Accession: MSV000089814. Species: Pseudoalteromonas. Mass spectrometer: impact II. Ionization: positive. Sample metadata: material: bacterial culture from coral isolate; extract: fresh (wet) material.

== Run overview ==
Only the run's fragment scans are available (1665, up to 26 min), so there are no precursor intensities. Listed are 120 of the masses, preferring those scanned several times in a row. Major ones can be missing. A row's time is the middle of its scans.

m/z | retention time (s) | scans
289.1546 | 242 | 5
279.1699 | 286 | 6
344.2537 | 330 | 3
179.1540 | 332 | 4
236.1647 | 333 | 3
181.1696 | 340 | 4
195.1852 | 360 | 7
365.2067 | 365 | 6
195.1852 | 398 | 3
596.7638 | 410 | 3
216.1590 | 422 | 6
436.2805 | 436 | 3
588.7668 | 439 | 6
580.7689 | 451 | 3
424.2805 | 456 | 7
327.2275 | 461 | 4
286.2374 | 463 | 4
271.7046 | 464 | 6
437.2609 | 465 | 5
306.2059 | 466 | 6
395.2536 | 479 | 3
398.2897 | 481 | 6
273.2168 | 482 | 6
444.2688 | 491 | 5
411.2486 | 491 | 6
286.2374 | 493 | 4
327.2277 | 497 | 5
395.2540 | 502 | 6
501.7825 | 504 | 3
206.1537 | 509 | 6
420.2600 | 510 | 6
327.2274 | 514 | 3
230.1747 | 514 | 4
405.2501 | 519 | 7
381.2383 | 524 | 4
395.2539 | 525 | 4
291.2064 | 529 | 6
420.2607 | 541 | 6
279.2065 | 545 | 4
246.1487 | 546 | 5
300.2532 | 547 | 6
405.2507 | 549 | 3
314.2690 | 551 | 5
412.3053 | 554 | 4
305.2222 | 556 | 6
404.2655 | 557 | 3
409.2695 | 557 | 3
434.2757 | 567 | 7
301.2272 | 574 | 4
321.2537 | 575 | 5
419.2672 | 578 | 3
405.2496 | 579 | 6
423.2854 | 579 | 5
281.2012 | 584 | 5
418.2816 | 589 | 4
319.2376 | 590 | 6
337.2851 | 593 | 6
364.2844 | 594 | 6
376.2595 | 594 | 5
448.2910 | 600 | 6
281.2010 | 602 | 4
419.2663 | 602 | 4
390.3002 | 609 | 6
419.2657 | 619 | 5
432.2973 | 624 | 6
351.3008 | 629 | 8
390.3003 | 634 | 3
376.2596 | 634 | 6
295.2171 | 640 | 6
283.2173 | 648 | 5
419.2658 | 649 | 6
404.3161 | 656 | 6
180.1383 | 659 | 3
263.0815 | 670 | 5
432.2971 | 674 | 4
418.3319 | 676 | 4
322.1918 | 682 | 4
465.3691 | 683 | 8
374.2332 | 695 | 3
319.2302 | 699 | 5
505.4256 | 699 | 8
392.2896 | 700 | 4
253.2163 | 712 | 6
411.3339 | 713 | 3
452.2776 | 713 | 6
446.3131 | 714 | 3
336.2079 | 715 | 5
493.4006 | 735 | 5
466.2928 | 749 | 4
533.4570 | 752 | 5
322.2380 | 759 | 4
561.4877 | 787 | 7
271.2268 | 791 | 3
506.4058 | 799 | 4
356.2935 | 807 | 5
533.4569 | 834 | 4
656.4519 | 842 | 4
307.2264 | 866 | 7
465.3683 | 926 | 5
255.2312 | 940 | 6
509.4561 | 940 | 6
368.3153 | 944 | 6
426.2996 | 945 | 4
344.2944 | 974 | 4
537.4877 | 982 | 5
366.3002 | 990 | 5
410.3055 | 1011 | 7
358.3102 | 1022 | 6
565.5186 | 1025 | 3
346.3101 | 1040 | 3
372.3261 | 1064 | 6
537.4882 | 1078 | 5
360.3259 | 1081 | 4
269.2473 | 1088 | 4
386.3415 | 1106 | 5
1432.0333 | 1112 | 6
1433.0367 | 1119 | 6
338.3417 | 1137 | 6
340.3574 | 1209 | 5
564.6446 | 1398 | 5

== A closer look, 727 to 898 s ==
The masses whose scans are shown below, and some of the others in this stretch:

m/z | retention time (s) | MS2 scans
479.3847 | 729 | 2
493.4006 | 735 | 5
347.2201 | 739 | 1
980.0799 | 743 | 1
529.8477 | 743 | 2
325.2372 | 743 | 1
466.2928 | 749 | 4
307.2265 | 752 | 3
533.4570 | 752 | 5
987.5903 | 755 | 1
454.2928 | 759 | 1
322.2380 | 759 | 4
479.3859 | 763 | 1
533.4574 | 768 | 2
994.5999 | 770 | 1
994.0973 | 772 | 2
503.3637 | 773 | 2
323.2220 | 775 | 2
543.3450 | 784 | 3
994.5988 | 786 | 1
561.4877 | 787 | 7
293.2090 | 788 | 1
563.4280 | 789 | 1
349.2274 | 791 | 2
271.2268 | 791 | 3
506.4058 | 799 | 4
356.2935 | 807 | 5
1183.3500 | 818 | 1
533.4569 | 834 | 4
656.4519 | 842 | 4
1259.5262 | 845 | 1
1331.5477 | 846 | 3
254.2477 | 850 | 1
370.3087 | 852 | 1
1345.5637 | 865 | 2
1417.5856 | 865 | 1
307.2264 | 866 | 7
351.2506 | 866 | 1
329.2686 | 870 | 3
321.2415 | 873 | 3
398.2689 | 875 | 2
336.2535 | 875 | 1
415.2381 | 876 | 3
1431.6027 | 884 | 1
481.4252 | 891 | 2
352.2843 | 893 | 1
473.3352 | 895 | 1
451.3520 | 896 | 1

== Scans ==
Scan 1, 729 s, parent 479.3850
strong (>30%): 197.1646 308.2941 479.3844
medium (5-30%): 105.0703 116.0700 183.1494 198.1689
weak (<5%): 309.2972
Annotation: Small ions: 116.0700 C5H10NO2+, 105.0703 C8H9+. Formula candidates: C28H51N2O4+ 0.43. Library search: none.

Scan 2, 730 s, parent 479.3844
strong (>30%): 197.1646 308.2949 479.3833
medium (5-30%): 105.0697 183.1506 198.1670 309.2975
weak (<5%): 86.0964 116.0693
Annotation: Small ions: 105.0697 C8H9+. Formula candidates: C28H51N2O4+ 0.49. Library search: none.

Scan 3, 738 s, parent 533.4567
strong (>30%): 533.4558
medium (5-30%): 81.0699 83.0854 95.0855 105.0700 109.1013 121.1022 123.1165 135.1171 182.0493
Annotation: Ion formula probably C34H61O4+. (p = 0.61).
Annotated peaks: 81.0699 = C6H9+ | 83.0854 = C6H11+ | 95.0855 = C7H11+ | 105.0700 = C8H9+ | 109.1013 = C8H13+ | 123.1165 = C9H15+ | 135.1171 = C10H15+ | 533.4558 = precursor

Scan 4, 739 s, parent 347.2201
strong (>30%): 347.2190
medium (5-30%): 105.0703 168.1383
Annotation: Ion formula probably C19H32NaO4+. This ion alone may not settle the call.

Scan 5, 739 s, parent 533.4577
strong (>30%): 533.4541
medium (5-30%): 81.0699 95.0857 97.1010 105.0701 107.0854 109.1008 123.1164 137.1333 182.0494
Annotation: Ion formula probably C34H61O4+. (p = 0.61).
Annotated peaks: 81.0699 = C6H9+ | 95.0857 = C7H11+ | 97.1010 = C7H13+ | 105.0701 = C8H9+ | 107.0854 = C8H11+ | 109.1008 = C8H13+ | 123.1164 = C9H15+ | 137.1333 = C10H17+ | 533.4541 = precursor

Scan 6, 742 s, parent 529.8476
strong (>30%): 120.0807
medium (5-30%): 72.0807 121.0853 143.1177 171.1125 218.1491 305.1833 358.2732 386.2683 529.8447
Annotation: Small ions: 171.1125 C8H15N2O2+, 143.1177 C7H15N2O+, 120.0807 C8H10N+, 72.0807 C4H10N+. Formula: undetermined. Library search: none.

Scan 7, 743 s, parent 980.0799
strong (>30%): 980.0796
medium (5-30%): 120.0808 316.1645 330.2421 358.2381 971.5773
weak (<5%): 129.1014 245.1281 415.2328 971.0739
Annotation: Small ions: 120.0808 C8H10N+. Formula: undetermined. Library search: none.

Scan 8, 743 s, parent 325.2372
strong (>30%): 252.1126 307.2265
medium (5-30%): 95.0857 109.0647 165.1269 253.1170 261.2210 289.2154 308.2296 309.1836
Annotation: Ion formula C19H33O4+; adduct and structure open.

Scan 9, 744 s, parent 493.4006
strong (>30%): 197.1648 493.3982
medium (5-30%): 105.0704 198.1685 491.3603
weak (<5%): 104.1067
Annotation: Small ions: 105.0704 C8H9+. Formula candidates: C29H53N2O4+ 0.14. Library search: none.

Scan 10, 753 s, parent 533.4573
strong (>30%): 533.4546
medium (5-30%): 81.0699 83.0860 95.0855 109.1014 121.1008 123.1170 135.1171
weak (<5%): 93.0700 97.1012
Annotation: Ion formula probably C34H61O4+. (p = 0.58).
Annotated peaks: 81.0699 = C6H9+ | 83.0860 = C6H11+ | 93.0700 = C7H9+ | 95.0855 = C7H11+ | 97.1012 = C7H13+ | 109.1014 = C8H13+ | 121.1008 = C9H13+ | 123.1170 = C9H15+ | 135.1171 = C10H15+ | 533.4546 = precursor

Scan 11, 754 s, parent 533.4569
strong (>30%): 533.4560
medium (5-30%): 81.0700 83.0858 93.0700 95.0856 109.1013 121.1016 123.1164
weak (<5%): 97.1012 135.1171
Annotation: Ion formula probably C34H61O4+. (p = 0.58).
Annotated peaks: 81.0700 = C6H9+ | 83.0858 = C6H11+ | 93.0700 = C7H9+ | 95.0856 = C7H11+ | 97.1012 = C7H13+ | 109.1013 = C8H13+ | 121.1016 = C9H13+ | 123.1164 = C9H15+ | 135.1171 = C10H15+ | 533.4560 = precursor

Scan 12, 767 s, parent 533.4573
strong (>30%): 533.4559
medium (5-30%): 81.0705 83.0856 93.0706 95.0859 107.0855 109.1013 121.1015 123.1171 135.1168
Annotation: Small ions: 135.1168 C10H15+, 123.1171 C9H15+, 121.1015 C9H13+, 109.1013 C8H13+, 107.0855 C8H11+, 95.0859 C7H11+, 83.0856 C6H11+, 81.0705 C6H9+. Formula candidates: C34H61O4+ 0.49. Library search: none.

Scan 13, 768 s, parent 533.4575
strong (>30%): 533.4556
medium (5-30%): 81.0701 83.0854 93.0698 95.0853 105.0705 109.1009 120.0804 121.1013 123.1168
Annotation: Small ions: 123.1168 C9H15+, 121.1013 C9H13+, 120.0804 C8H10N+, 109.1009 C8H13+, 95.0853 C7H11+, 93.0698 C7H9+, 83.0854 C6H11+, 81.0701 C6H9+. Formula candidates: C34H61O4+ 0.31. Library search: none.

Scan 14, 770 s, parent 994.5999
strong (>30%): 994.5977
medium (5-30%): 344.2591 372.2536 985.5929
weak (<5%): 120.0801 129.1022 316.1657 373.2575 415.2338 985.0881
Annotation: Small ions: 129.1022 C6H13N2O+, 120.0801 C8H10N+. Formula: undetermined. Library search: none.

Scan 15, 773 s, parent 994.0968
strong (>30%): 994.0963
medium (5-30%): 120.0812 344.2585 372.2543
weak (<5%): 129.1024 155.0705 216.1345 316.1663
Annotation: Small ions: 155.0705 C8H11O3+, 129.1024 C6H13N2O+, 120.0812 C8H10N+. Formula: undetermined. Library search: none.

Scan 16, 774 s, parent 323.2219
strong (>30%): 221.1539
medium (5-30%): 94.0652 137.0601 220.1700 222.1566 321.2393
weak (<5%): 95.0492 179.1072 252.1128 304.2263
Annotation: Ion formula probably C19H31O4+. (p = 0.60).
Annotated peaks: 137.0601 = C8H9O2+ | 179.1072 = C11H15O2+ | 221.1539 = C14H21O2+

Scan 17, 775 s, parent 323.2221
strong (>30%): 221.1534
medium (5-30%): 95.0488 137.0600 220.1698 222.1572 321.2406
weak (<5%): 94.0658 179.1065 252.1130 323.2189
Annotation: Ion formula probably C19H31O4+. (p = 0.60).
Annotated peaks: 95.0488 = C6H7O+ | 137.0600 = C8H9O2+ | 221.1534 = C14H21O2+ | 323.2189 = precursor

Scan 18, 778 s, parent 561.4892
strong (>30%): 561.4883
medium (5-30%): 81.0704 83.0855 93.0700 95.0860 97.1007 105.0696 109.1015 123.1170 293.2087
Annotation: Ion formula C36H65O4+; adduct and structure open. This scan alone may not settle the call. (p = 0.98).
Annotated peaks: 81.0704 = C6H9+ | 83.0855 = C6H11+ | 93.0700 = C7H9+ | 95.0860 = C7H11+ | 97.1007 = C7H13+ | 105.0696 = C8H9+ | 109.1015 = C8H13+ | 123.1170 = C9H15+ | 561.4883 = precursor

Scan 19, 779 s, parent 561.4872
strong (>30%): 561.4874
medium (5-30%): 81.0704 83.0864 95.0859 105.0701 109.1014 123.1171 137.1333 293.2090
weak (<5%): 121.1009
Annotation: Ion formula C36H65O4+; adduct and structure open. This scan alone may not settle the call. (p = 0.98).
Annotated peaks: 81.0704 = C6H9+ | 83.0864 = C6H11+ | 95.0859 = C7H11+ | 105.0701 = C8H9+ | 109.1014 = C8H13+ | 121.1009 = C9H13+ | 123.1171 = C9H15+ | 137.1333 = C10H17+ | 561.4874 = precursor

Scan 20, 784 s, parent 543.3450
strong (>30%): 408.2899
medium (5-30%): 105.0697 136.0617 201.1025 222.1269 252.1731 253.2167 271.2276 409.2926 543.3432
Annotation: Small ions: 136.0617 C5H6N5+, 105.0697 C8H9+. Formula: undetermined. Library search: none.

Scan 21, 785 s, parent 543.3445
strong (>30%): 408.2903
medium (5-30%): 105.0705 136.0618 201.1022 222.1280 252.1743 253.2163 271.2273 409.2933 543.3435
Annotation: Small ions: 136.0618 C5H6N5+, 105.0705 C8H9+. Formula: undetermined. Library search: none.

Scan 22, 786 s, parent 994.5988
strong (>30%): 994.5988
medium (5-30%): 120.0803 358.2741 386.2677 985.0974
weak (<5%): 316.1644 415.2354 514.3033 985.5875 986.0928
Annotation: Small ions: 120.0803 C8H10N+. Formula: undetermined. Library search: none.

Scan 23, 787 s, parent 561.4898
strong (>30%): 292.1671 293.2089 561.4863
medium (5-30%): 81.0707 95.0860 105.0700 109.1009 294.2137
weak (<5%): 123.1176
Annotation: Ion formula probably C36H65O4+. This scan alone may not settle the call.

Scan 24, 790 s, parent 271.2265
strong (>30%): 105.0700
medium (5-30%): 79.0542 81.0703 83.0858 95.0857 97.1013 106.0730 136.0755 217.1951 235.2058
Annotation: Ion formula C16H31O3+; adduct and structure open. (p = 0.99).
Annotated peaks: 79.0542 = C6H7+ | 81.0703 = C6H9+ | 83.0858 = C6H11+ | 95.0857 = C7H11+ | 97.1013 = C7H13+ | 105.0700 = C8H9+ | 217.1951 = C16H25+ | 235.2058 = C16H27O+

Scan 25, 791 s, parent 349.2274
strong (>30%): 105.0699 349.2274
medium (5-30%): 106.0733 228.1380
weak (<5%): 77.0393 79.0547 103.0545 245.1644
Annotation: Formula only (level 4): C23H28N2O, [M+H]+.
Annotated peaks: 103.0545 = C8H7+ | 105.0699 = C8H9+ | 228.1380 = C15H18NO+ | 245.1644 = C15H21N2O+ | 349.2274 = precursor

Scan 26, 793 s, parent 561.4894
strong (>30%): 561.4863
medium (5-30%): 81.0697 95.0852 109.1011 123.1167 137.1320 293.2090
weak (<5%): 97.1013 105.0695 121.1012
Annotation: Ion formula C36H65O4+; adduct and structure open. This scan alone may not settle the call. (p = 0.96).
Annotated peaks: 81.0697 = C6H9+ | 95.0852 = C7H11+ | 97.1013 = C7H13+ | 105.0695 = C8H9+ | 109.1011 = C8H13+ | 121.1012 = C9H13+ | 123.1167 = C9H15+ | 137.1320 = C10H17+ | 561.4863 = precursor

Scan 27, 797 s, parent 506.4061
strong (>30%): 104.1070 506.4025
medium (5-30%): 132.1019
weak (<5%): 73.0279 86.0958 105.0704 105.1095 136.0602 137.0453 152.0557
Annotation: Small ions: 132.1019 C6H14NO2+, 104.1070 C5H14NO+. Formula candidates: C27H56NO7+ 0.40. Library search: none.

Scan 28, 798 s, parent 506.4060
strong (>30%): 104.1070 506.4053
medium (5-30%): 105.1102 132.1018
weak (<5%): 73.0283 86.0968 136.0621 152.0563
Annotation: Small ions: 132.1018 C6H14NO2+, 104.1070 C5H14NO+. Formula candidates: C27H56NO7+ 0.15. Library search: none.

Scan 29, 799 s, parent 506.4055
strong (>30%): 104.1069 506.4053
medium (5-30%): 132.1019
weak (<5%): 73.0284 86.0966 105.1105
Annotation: Small ions: 132.1019 C6H14NO2+, 104.1069 C5H14NO+. Formula candidates: C27H56NO7+ 0.45. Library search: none.

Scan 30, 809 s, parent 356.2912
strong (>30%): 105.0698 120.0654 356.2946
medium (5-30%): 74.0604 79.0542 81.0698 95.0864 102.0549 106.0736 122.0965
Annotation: Small ions: 122.0965 C8H12N+, 120.0654 C4H10NO3+, 105.0698 C8H9+, 102.0549 C4H8NO2+, 81.0698 C6H9+, 79.0542 C6H7+, 74.0604 C3H8NO+. Formula candidates: C19H38N3O3+ 0.27. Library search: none.

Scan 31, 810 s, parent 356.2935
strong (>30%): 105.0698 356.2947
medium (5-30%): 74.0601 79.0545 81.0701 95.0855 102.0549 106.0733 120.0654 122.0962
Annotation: Likely formula C24H37NO ([M+H]+, ion C24H38NO+). (p = 0.71).
Annotated peaks: 74.0601 = C3H8NO+ | 79.0545 = C6H7+ | 81.0701 = C6H9+ | 95.0855 = C7H11+ | 105.0698 = C8H9+ | 122.0962 = C8H12N+ | 356.2947 = precursor

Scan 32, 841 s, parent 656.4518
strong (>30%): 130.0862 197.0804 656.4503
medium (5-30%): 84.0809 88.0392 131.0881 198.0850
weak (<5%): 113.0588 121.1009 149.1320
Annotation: Small ions: 130.0862 C6H12NO2+, 88.0392 C3H6NO2+, 84.0809 C5H10N+. Formula: undetermined. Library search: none.

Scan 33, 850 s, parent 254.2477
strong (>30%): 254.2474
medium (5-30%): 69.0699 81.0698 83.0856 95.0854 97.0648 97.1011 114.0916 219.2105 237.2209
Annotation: Likely formula C16H31NO ([M+H]+, ion C16H32NO+). (p = 0.80). Class: Fatty Acyls.
Annotated peaks: 69.0699 = C5H9+ | 81.0698 = C6H9+ | 83.0856 = C6H11+ | 95.0854 = C7H11+ | 97.0648 = C6H9O+ | 97.1011 = C7H13+ | 114.0916 = C6H12NO+ | 219.2105 = C16H27+ | 237.2209 = C16H29O+ | 254.2474 = precursor

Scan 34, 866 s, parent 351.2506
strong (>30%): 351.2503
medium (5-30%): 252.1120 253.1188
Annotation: Ion formula C19H36NaO4+; adduct and structure open. This ion alone may not settle the call.

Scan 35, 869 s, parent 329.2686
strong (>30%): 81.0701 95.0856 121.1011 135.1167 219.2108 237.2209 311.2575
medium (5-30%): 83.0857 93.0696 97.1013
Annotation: Likely the lipid MG 16:1 (C19H36O4, [M+H]+). (p = 0.77).
Annotated peaks: 81.0701 = C6H9+ | 83.0857 = C6H11+ | 93.0696 = C7H9+ | 95.0856 = C7H11+ | 97.1013 = C7H13+ | 121.1011 = C9H13+ | 135.1167 = C10H15+ | 219.2108 = C16H27+ | 237.2209 = C16H29O+ | 311.2575 = C19H35O3+

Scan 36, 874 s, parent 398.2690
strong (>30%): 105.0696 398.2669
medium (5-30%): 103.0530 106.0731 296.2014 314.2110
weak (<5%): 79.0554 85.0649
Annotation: Ion formula probably C25H36NO3+. (p = 0.73).
Annotated peaks: 85.0649 = C5H9O+ | 105.0696 = C8H9+ | 296.2014 = C20H26NO+ | 314.2110 = C20H28NO2+ | 398.2669 = precursor

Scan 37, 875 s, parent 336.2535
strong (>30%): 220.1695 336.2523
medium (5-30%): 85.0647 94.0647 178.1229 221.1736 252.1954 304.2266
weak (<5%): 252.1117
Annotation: Likely formula C20H33NO3 ([M+H]+, ion C20H34NO3+). (p = 0.72).
Annotated peaks: 85.0647 = C5H9O+ | 94.0647 = C6H8N+ | 178.1229 = C11H16NO+ | 220.1695 = C14H22NO+ | 252.1954 = C15H26NO2+ | 304.2266 = C19H30NO2+ | 336.2523 = precursor

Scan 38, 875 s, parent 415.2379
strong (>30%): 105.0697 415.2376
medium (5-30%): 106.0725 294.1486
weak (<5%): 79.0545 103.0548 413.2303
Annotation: Ion formula probably C27H31N2O2+. (p = 0.67).
Annotated peaks: 105.0697 = C8H9+ | 294.1486 = C19H20NO2+

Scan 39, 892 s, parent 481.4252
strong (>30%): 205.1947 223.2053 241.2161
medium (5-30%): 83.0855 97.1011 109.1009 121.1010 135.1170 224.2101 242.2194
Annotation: Ion formula C30H57O4+; adduct and structure open. (p = 0.96).
Annotated peaks: 83.0855 = C6H11+ | 97.1011 = C7H13+ | 109.1009 = C8H13+ | 121.1010 = C9H13+ | 135.1170 = C10H15+ | 205.1947 = C15H25+ | 223.2053 = C15H27O+ | 241.2161 = C15H29O2+

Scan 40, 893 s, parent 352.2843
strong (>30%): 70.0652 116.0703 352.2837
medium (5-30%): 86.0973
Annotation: Likely formula C21H37NO3 ([M+H]+, ion C21H38NO3+). (p = 0.96). Class: Carboxylic acids and derivatives.
Annotated peaks: 70.0652 = C4H8N+ | 86.0973 = C5H12N+ | 116.0703 = C5H10NO2+ | 352.2837 = precursor

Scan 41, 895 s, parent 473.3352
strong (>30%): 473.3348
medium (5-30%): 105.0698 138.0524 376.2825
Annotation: Likely formula C26H46N2O4 ([M+Na]+, ion C26H46N2NaO4+). (p = 0.85). Class: Carboxylic acids and derivatives. This ion alone may not settle the call.
Annotated peaks: 105.0698 = C8H9+ | 138.0524 = C5H9NNaO2+ | 376.2825 = C21H39NNaO3+ | 473.3348 = precursor

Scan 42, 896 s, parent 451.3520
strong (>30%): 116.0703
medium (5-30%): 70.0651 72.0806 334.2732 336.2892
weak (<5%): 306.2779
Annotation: Appears at about the same time as scan 41, and the two masses fit one molecule, C26H46N2O4, as [M+Na]+ there and [M+H]+ here. So this ion is probably C26H47N2O4+.
Annotated peaks: 70.0651 = C4H8N+ | 72.0806 = C4H10N+ | 116.0703 = C5H10NO2+ | 334.2732 = C21H36NO2+ | 336.2892 = C21H38NO2+

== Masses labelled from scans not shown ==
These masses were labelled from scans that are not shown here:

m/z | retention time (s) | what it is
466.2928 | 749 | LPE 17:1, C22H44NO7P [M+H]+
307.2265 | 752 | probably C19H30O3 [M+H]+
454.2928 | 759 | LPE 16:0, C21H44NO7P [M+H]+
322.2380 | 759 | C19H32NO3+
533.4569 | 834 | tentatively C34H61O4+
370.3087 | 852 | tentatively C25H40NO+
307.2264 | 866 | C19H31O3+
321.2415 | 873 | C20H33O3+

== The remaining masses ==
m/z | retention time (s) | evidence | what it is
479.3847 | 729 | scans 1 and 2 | unassigned
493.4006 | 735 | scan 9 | unassigned
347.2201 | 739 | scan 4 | tentatively C19H32NaO4+
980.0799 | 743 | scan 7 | unassigned
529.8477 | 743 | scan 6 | unassigned
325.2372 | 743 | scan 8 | probably C19H33O4+
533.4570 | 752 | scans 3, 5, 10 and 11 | tentatively C34H61O4+
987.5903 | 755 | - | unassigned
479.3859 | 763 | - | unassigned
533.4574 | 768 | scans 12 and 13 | unassigned
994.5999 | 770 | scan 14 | unassigned
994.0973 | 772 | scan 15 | unassigned
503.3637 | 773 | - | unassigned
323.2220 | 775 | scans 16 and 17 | tentatively C19H31O4+
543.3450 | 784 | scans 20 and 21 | unassigned
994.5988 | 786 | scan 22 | unassigned
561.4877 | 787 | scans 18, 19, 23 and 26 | probably C36H65O4+
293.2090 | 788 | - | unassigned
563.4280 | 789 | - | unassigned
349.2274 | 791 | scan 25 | probably C23H28N2O [M+H]+
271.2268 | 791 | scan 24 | C16H31O3+
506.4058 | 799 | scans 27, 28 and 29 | unassigned
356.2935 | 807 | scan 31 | probably C24H37NO [M+H]+
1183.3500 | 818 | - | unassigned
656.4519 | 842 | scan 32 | unassigned
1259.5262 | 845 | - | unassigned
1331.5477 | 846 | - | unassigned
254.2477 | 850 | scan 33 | probably C16H31NO [M+H]+
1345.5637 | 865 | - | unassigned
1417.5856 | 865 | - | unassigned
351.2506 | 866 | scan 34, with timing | probably [M+Na]+ of the molecule that gives 329.2686 (likely MG 16:1)
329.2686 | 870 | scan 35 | likely MG 16:1, C19H36O4 [M+H]+
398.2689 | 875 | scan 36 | tentatively C25H36NO3+
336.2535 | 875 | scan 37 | probably C20H33NO3 [M+H]+
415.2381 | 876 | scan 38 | tentatively C27H31N2O2+
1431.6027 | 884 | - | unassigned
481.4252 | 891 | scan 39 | C30H57O4+
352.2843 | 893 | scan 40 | probably C21H37NO3 [M+H]+
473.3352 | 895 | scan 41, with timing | probably [M+Na]+ of the molecule that gives 451.3520 (C26H46N2O4)
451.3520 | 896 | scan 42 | probably C26H46N2O4 [M+H]+

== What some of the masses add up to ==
- At 870 s, 2 masses probably come from one molecule, likely MG 16:1 (C19H36O4): 329.2686 [M+H]+ and 351.2506 [M+Na]+.
- At 896 s, 2 masses probably come from one molecule, C26H46N2O4: 451.3520 [M+H]+ and 473.3352 [M+Na]+.